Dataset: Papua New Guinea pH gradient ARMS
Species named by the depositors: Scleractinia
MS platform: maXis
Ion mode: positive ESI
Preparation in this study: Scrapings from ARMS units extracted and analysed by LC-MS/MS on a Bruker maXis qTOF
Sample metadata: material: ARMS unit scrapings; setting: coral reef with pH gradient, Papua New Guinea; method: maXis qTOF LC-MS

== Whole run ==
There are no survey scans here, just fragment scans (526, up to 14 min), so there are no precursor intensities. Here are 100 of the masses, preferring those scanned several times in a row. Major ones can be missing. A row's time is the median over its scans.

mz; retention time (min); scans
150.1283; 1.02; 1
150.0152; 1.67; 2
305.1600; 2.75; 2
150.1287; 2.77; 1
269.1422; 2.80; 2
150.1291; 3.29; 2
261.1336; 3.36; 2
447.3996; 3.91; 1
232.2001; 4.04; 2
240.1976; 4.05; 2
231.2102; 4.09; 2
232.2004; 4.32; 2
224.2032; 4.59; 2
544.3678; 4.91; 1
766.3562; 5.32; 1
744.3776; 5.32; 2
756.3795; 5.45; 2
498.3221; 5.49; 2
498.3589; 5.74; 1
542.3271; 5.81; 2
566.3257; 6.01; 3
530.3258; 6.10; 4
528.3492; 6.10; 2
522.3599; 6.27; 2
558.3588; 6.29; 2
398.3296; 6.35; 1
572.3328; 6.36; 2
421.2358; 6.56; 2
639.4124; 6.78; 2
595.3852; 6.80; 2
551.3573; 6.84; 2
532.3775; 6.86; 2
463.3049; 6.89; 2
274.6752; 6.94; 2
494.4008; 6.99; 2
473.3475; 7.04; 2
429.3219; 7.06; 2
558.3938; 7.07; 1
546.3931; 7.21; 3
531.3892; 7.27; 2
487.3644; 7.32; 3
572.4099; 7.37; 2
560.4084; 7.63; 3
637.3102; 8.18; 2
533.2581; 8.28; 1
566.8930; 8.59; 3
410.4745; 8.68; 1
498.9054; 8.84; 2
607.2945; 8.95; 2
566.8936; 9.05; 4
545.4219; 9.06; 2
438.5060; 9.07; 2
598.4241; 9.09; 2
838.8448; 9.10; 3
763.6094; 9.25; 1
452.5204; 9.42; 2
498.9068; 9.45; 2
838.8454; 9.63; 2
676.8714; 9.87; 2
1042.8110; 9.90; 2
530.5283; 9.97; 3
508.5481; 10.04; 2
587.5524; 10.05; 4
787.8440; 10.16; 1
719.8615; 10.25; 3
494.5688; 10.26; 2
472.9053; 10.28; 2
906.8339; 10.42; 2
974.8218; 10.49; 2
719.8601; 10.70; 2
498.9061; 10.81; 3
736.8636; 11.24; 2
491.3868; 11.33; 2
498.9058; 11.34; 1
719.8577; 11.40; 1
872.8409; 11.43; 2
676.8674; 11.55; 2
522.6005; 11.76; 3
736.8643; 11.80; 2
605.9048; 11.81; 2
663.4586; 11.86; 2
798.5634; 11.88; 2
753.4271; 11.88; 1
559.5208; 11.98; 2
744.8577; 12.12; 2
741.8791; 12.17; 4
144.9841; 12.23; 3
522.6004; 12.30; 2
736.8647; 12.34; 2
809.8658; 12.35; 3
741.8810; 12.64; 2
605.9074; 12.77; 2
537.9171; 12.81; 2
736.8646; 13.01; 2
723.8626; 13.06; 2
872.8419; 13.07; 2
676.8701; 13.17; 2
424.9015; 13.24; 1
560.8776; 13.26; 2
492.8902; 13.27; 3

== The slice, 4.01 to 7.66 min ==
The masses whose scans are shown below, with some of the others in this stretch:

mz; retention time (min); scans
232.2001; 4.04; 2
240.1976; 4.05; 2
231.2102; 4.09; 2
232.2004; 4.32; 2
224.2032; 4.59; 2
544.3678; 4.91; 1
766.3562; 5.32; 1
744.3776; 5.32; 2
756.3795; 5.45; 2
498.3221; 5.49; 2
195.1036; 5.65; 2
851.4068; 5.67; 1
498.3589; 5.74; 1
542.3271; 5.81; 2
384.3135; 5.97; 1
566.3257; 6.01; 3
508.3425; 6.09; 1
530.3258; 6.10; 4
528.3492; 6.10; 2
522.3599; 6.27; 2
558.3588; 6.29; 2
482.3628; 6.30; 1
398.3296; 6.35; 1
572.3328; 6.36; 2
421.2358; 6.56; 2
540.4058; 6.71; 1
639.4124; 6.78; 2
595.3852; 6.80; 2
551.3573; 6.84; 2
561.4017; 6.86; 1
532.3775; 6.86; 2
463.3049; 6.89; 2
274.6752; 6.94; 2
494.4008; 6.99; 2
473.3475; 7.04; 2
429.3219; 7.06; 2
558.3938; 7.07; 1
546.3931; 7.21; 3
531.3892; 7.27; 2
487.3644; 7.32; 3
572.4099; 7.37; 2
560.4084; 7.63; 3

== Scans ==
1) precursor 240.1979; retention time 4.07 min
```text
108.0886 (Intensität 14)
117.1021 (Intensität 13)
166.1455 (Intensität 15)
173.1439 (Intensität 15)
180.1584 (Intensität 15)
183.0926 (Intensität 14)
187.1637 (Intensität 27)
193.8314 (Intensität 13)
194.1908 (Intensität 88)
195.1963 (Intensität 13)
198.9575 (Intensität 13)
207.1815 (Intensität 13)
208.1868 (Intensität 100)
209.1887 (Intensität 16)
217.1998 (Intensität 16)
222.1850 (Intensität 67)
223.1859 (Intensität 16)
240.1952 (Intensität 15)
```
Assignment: Best ion formula, uncertain: C14H26NO2+. Much of the strong signal is not assigned to this ion.

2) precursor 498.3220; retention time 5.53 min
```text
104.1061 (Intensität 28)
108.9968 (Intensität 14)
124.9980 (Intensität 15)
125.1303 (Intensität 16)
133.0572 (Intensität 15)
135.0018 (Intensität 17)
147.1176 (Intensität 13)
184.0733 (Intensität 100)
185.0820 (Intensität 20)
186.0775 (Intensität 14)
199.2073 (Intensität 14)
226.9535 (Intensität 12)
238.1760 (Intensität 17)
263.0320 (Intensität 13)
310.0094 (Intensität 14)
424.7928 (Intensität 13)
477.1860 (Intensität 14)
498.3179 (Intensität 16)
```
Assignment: Best ion formula, uncertain: C23H49NO8P+. A better scan would help confirm this.
Fragment ions:
m/z 104.1061 C5H14NO+
m/z 124.9980 C2H6O4P+
m/z 125.1303 C9H17+
m/z 147.1176 C11H15+
m/z 185.0820 C9H13O4+
m/z 199.2073 C13H27O+
m/z 498.3179 precursor

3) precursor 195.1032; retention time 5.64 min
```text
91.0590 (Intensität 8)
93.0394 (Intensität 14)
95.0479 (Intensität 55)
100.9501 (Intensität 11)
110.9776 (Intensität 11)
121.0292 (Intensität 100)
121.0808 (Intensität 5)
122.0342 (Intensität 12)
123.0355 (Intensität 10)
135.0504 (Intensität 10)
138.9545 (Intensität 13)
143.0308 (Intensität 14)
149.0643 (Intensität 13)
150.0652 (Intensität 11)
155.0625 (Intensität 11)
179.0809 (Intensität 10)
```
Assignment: Best ion formula, uncertain: C11H15O3+.
Structure candidates for C11H14O3 [M+H]+, most likely first:
Butyl paraben, CCCCOC(=O)c1ccc(O)cc1 16%
something else 84%
Fragment ions:
m/z 95.0479 C6H7O+ (C5H8O2 lost)
m/z 121.0292 C7H5O2+ (C4H10O lost)

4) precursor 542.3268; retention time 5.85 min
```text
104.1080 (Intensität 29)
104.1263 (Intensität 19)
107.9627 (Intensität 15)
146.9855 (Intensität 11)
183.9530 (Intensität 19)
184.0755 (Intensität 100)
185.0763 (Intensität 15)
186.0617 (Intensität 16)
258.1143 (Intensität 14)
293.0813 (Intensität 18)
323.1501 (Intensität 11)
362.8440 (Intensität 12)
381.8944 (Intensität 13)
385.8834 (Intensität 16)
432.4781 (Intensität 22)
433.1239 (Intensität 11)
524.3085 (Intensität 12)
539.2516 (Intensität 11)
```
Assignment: Tentatively the lipid LPC 20:5 (C28H48NO7P, [M+H]+).
Fragment ions:
m/z 104.1080 C5H14NO+
m/z 146.9855 C4H4O4P+
m/z 184.0755 C12H10NO+
m/z 258.1143 C15H16NO3+
m/z 524.3085 C28H47NO6P+ (H2O lost)

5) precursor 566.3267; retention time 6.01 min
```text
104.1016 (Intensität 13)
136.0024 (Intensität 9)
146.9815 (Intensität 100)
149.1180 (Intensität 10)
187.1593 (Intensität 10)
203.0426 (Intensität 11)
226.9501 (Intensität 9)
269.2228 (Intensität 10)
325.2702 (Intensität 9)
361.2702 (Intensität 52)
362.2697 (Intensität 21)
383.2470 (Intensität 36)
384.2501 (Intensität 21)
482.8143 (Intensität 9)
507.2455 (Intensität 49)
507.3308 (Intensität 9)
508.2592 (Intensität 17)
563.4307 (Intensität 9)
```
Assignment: Best ion formula, uncertain: C28H50NNaO7P+. A better scan would help confirm this.
Fragment ions:
m/z 146.9815 C2H5NaO4P+
m/z 149.1180 C7H17O3+
m/z 203.0426 C6H13NaO4P+
m/z 507.2455 C25H41NaO7P+ (C3H9N lost)

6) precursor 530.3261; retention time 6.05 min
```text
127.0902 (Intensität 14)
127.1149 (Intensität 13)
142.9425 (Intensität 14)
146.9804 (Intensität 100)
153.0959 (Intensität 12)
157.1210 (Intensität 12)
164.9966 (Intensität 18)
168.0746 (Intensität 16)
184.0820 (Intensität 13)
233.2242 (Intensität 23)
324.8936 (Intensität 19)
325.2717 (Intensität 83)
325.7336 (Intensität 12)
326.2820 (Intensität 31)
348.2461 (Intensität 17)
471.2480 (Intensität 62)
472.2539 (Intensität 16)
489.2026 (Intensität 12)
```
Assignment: Likely the lipid LPC 17:1 (C25H50NO7P, [M+Na]+). A better scan would help confirm this.
Fragment ions:
m/z 146.9804 C2H5NaO4P+
m/z 157.1210 C9H17O2+
m/z 348.2461 C19H35NNaO3+ (C6H15O4P lost)
m/z 471.2480 C22H41NaO7P+ (C3H9N lost)

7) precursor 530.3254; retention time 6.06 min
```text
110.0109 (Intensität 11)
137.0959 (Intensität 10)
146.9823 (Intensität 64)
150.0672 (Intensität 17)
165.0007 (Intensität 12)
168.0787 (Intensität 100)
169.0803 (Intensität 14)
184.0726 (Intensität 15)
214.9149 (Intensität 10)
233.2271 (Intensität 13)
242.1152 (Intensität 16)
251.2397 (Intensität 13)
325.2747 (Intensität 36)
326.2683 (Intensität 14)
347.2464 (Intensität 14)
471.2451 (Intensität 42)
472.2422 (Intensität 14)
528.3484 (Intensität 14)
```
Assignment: Likely the lipid LPC 17:1 (C25H50NO7P, [M+Na]+). A better scan would help confirm this.
Fragment ions:
m/z 137.0959 C9H13O+
m/z 233.2271 C17H29+
m/z 325.2747 C20H37O3+
m/z 471.2451 C22H41NaO7P+ (C3H9N lost)
m/z 472.2422 C21H40NNaO7P+ (C4H10 lost)

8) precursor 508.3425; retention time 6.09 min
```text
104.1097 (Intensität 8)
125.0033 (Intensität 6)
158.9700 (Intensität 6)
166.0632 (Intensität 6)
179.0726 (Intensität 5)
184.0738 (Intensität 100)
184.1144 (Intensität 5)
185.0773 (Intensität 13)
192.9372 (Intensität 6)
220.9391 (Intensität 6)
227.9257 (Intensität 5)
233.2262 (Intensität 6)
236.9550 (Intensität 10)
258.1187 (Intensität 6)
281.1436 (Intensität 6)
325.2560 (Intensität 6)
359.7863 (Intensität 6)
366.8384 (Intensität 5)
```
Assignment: Elutes with scan 6, and the two masses fit one molecule, C25H50NO7P, as [M+Na]+ there and [M+H]+ here. Likely the lipid LPC 17:1 (C25H50NO7P, [M+H]+).
Fragment ions:
m/z 158.9700 CH4O7P+
m/z 233.2262 C17H29+

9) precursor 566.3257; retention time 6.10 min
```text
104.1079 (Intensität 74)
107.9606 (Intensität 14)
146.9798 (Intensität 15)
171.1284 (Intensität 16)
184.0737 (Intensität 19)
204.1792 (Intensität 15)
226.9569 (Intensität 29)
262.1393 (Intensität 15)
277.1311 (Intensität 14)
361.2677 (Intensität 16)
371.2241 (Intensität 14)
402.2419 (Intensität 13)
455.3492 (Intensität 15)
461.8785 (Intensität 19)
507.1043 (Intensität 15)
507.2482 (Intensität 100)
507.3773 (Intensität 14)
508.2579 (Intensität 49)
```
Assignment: Best ion formula, uncertain: C28H50NNaO7P+. A better scan would help confirm this.
Fragment ions:
m/z 104.1079 C5H14NO+
m/z 262.1393 C13H21NNaO3+
m/z 507.2482 C25H41NaO7P+ (C3H9N lost)

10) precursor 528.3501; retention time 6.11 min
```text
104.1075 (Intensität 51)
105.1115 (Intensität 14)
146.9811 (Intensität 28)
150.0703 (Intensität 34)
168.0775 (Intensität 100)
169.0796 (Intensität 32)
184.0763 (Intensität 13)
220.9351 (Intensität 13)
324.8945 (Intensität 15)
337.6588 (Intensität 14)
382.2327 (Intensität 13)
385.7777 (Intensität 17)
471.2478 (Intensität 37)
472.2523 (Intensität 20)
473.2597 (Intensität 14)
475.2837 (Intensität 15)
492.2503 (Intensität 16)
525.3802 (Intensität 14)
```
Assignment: Best ion formula, uncertain: C28H51NO6P+. A better scan would help confirm this. Much of the strong signal is not assigned to this ion.

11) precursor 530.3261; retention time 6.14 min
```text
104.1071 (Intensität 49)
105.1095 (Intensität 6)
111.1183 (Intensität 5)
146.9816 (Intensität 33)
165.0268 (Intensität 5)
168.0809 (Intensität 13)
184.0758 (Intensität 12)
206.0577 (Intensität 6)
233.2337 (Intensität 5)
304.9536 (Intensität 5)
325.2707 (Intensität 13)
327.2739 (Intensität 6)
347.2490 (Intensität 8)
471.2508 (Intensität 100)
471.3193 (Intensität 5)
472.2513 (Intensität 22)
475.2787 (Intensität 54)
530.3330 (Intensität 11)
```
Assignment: Tentatively the lipid LPC 17:1 (C25H50NO7P, [M+Na]+).
Fragment ions:
m/z 104.1071 C5H14NO+
m/z 111.1183 C8H15+
m/z 146.9816 C2H5NaO4P+
m/z 165.0268 C3H11NaO4P+
m/z 168.0809 C12H10N+
m/z 184.0758 C12H10NO+
m/z 471.2508 C22H41NaO7P+ (C3H9N lost)
m/z 471.3193 C24H49NaO5P+ (CHNO2 lost)

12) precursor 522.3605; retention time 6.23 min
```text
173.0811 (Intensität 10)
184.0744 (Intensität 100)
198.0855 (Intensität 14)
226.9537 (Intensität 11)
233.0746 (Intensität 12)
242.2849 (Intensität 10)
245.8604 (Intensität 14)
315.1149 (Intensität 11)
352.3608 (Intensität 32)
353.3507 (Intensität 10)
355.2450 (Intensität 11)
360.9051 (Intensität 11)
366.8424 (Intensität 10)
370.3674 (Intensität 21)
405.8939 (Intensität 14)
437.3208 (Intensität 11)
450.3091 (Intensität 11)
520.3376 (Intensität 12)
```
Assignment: Best ion formula, uncertain: C26H53NO7P+. A better scan would help confirm this.
Fragment ions:
m/z 173.0811 C8H13O4+
m/z 242.2849 C16H36N+
m/z 370.3674 C23H48NO2+ (C3H5O5P lost)
m/z 450.3091 C26H45NO3P+

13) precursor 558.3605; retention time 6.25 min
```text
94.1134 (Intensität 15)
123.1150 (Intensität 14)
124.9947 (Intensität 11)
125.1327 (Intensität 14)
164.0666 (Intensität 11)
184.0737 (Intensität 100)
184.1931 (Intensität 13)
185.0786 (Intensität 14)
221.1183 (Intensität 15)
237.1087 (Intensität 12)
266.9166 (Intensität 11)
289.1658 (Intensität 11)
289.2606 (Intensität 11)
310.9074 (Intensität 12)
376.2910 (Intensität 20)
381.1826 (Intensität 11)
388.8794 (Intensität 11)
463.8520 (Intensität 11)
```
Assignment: Tentatively the lipid LPC 21:4 (C29H52NO7P, [M+H]+). A better scan would help confirm this.
Fragment ions:
m/z 123.1150 C9H15+
m/z 125.1327 C9H17+
m/z 221.1183 C13H17O3+
m/z 237.1087 C13H17O4+

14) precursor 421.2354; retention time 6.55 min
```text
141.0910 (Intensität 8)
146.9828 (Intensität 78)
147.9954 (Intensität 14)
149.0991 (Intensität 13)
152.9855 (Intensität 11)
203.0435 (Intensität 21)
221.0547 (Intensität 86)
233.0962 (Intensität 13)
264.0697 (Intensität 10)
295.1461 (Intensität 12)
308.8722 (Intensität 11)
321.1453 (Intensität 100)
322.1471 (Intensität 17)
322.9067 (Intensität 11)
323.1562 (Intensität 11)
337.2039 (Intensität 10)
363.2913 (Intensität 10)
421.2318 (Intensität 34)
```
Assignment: [M+Na]+ of C18H39O7P; best candidate, uncertain: Tri(butoxyethyl)phosphate, CCCCOCCOP(=O)(OCCOCCCC)OCCOCCCC. A better scan would help confirm this.
Structure candidates for C18H39O7P [M+Na]+, most likely first:
Tri(butoxyethyl)phosphate, CCCCOCCOP(=O)(OCCOCCCC)OCCOCCCC 60%
something else 40%
Fragment ions:
m/z 141.0910 C8H13O2+
m/z 203.0435 C6H13NaO4P+
m/z 321.1453 C12H27NaO6P+ (C6H12O lost)
m/z 323.1562 C12H29NaO6P+ (C6H10O lost)
m/z 421.2318 precursor

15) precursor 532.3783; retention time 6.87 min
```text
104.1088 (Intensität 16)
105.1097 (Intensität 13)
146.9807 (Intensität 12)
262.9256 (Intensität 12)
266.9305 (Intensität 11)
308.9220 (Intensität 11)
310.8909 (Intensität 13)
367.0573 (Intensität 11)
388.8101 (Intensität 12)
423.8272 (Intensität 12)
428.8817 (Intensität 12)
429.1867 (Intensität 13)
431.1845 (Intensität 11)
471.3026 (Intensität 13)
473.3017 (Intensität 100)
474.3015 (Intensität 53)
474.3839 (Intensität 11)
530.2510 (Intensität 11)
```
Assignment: Tentatively the lipid LPC O-18:0 (C26H56NO6P, [M+Na]+).

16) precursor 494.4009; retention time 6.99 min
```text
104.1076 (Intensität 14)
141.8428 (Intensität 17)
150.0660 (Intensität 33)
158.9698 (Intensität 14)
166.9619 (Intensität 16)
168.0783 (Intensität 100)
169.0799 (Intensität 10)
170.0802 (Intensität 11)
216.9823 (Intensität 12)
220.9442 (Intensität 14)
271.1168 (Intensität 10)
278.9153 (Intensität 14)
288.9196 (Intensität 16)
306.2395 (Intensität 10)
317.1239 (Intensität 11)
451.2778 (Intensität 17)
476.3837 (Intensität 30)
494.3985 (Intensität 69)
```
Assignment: Best ion formula, uncertain: C26H57NO5P+. A better scan would help confirm this.
Fragment ions:
m/z 104.1076 C5H14NO+
m/z 476.3837 C26H55NO4P+ (H2O lost)
m/z 494.3985 precursor

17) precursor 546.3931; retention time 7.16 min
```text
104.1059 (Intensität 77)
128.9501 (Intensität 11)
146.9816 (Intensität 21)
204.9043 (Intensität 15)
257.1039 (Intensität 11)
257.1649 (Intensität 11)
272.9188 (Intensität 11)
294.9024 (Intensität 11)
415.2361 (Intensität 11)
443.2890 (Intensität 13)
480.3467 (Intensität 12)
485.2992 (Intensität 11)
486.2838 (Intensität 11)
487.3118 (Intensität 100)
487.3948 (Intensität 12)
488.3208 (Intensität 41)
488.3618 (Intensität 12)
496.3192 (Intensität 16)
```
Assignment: Likely formula C27H58NO6P ([M+Na]+, ion C27H58NNaO6P+).
Structure candidates for C27H58NO6P [M+Na]+, most likely first:
Edelfosine, CCCCCCCCCCCCCCCCCCOCC(COP(=O)([O-])OCC[N+](C)(C)C)OC 46%
something else 54%
Fragment ions:
m/z 104.1059 C5H14NO+
m/z 146.9816 C2H5NaO4P+
m/z 443.2890 C22H45NaO5P+ (C5H13NO lost)
m/z 480.3467 C24H51NO6P+ (C3H7Na lost)
m/z 487.3118 C24H49NaO6P+ (C3H9N lost)

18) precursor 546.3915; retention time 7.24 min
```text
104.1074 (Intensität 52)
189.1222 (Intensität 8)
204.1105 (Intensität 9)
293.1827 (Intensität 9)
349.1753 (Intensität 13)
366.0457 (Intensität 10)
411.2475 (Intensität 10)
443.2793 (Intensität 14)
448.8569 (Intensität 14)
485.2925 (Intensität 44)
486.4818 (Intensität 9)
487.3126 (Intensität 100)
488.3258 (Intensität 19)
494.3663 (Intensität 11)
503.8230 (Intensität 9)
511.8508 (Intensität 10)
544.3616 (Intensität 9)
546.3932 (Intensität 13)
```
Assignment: Likely formula C27H58NO6P ([M+Na]+, ion C27H58NNaO6P+). Class: Glycerophospholipids.
Structure candidates for C27H58NO6P [M+Na]+, most likely first:
Edelfosine, CCCCCCCCCCCCCCCCCCOCC(COP(=O)([O-])OCC[N+](C)(C)C)OC 47%
PC(O-1:0/O-18:0), CCCCCCCCCCCCCCCCCCOC(COC)COP(=O)([O-])OCC[N+](C)(C)C 4%
something else 49%
Fragment ions:
m/z 104.1074 C5H14NO+
m/z 349.1753 C14H31NaO6P+ (C13H27N lost)
m/z 487.3126 C24H49NaO6P+ (C3H9N lost)
m/z 546.3932 precursor

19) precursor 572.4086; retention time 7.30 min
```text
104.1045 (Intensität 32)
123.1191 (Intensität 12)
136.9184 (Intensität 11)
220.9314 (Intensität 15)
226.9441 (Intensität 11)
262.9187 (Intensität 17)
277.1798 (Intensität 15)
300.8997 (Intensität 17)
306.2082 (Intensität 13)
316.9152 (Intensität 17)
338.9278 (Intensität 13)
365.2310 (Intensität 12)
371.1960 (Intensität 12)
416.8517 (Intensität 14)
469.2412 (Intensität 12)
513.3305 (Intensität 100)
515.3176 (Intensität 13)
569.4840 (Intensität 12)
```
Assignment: Best ion formula, uncertain: C29H60NNaO6P+. Much of the strong signal is not assigned to this ion.

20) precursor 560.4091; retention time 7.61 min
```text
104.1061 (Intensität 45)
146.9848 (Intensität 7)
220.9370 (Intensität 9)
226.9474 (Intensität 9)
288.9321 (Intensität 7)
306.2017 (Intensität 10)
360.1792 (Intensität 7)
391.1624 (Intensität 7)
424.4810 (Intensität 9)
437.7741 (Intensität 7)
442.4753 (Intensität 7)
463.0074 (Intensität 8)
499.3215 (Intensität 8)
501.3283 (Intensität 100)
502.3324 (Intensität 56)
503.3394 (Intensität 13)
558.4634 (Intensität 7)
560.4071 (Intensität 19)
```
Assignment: Likely the lipid LPC O-20:0 (C28H60NO6P, [M+Na]+). A better scan would help confirm this.
Fragment ions:
m/z 104.1061 C5H14NO+
m/z 146.9848 C4H4O4P+
m/z 501.3283 C25H51NaO6P+ (C3H9N lost)
m/z 560.4071 precursor

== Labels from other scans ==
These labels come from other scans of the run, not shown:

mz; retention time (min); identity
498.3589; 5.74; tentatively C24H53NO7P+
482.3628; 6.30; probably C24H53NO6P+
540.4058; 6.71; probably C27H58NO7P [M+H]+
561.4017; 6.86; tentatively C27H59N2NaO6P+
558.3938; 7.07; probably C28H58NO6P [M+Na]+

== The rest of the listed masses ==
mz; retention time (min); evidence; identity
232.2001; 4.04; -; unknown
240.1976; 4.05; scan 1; tentatively C14H26NO2+ (the spectrum may be mixed)
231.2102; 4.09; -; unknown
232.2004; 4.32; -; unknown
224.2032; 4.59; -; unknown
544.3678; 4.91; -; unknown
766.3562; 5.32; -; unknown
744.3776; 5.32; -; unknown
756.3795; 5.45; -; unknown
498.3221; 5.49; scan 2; tentatively C23H49NO8P+
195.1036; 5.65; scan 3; tentatively C11H15O3+
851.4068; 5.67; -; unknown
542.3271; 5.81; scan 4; tentatively LPC 20:5, C28H48NO7P [M+H]+
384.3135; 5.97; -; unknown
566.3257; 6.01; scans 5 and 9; tentatively C28H50NNaO7P+
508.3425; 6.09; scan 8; likely LPC 17:1, C25H50NO7P [M+H]+
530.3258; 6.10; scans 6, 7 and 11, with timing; probably [M+Na]+ of the molecule that gives 508.3425 (likely LPC 17:1)
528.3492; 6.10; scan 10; tentatively C28H51NO6P+ (the spectrum may be mixed)
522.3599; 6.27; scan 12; tentatively C26H53NO7P+
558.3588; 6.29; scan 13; tentatively LPC 21:4, C29H52NO7P [M+H]+
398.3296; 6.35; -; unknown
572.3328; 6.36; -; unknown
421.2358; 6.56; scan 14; tentatively Tri(butoxyethyl)phosphate, C18H39O7P [M+Na]+, usually a lab contaminant
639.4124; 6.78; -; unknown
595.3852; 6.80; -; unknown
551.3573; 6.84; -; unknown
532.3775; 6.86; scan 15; tentatively LPC O-18:0, C26H56NO6P [M+Na]+
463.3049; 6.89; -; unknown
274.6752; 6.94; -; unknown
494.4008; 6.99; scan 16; tentatively C26H57NO5P+
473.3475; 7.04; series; probably a PEG-type polymer or detergent, one of a series with steps of C2H4O
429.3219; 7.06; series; probably a PEG-type polymer or detergent, one of a series with steps of C2H4O
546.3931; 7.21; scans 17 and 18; probably C27H58NO6P [M+Na]+
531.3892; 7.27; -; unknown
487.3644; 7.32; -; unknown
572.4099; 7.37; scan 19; tentatively C29H60NNaO6P+ (the spectrum may be mixed)
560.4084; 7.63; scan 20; likely LPC O-20:0, C28H60NO6P [M+Na]+

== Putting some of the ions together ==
- At 6.09 min, 2 masses probably come from one molecule, likely LPC 17:1 (C25H50NO7P): 508.3425 [M+H]+ and 530.3258 [M+Na]+.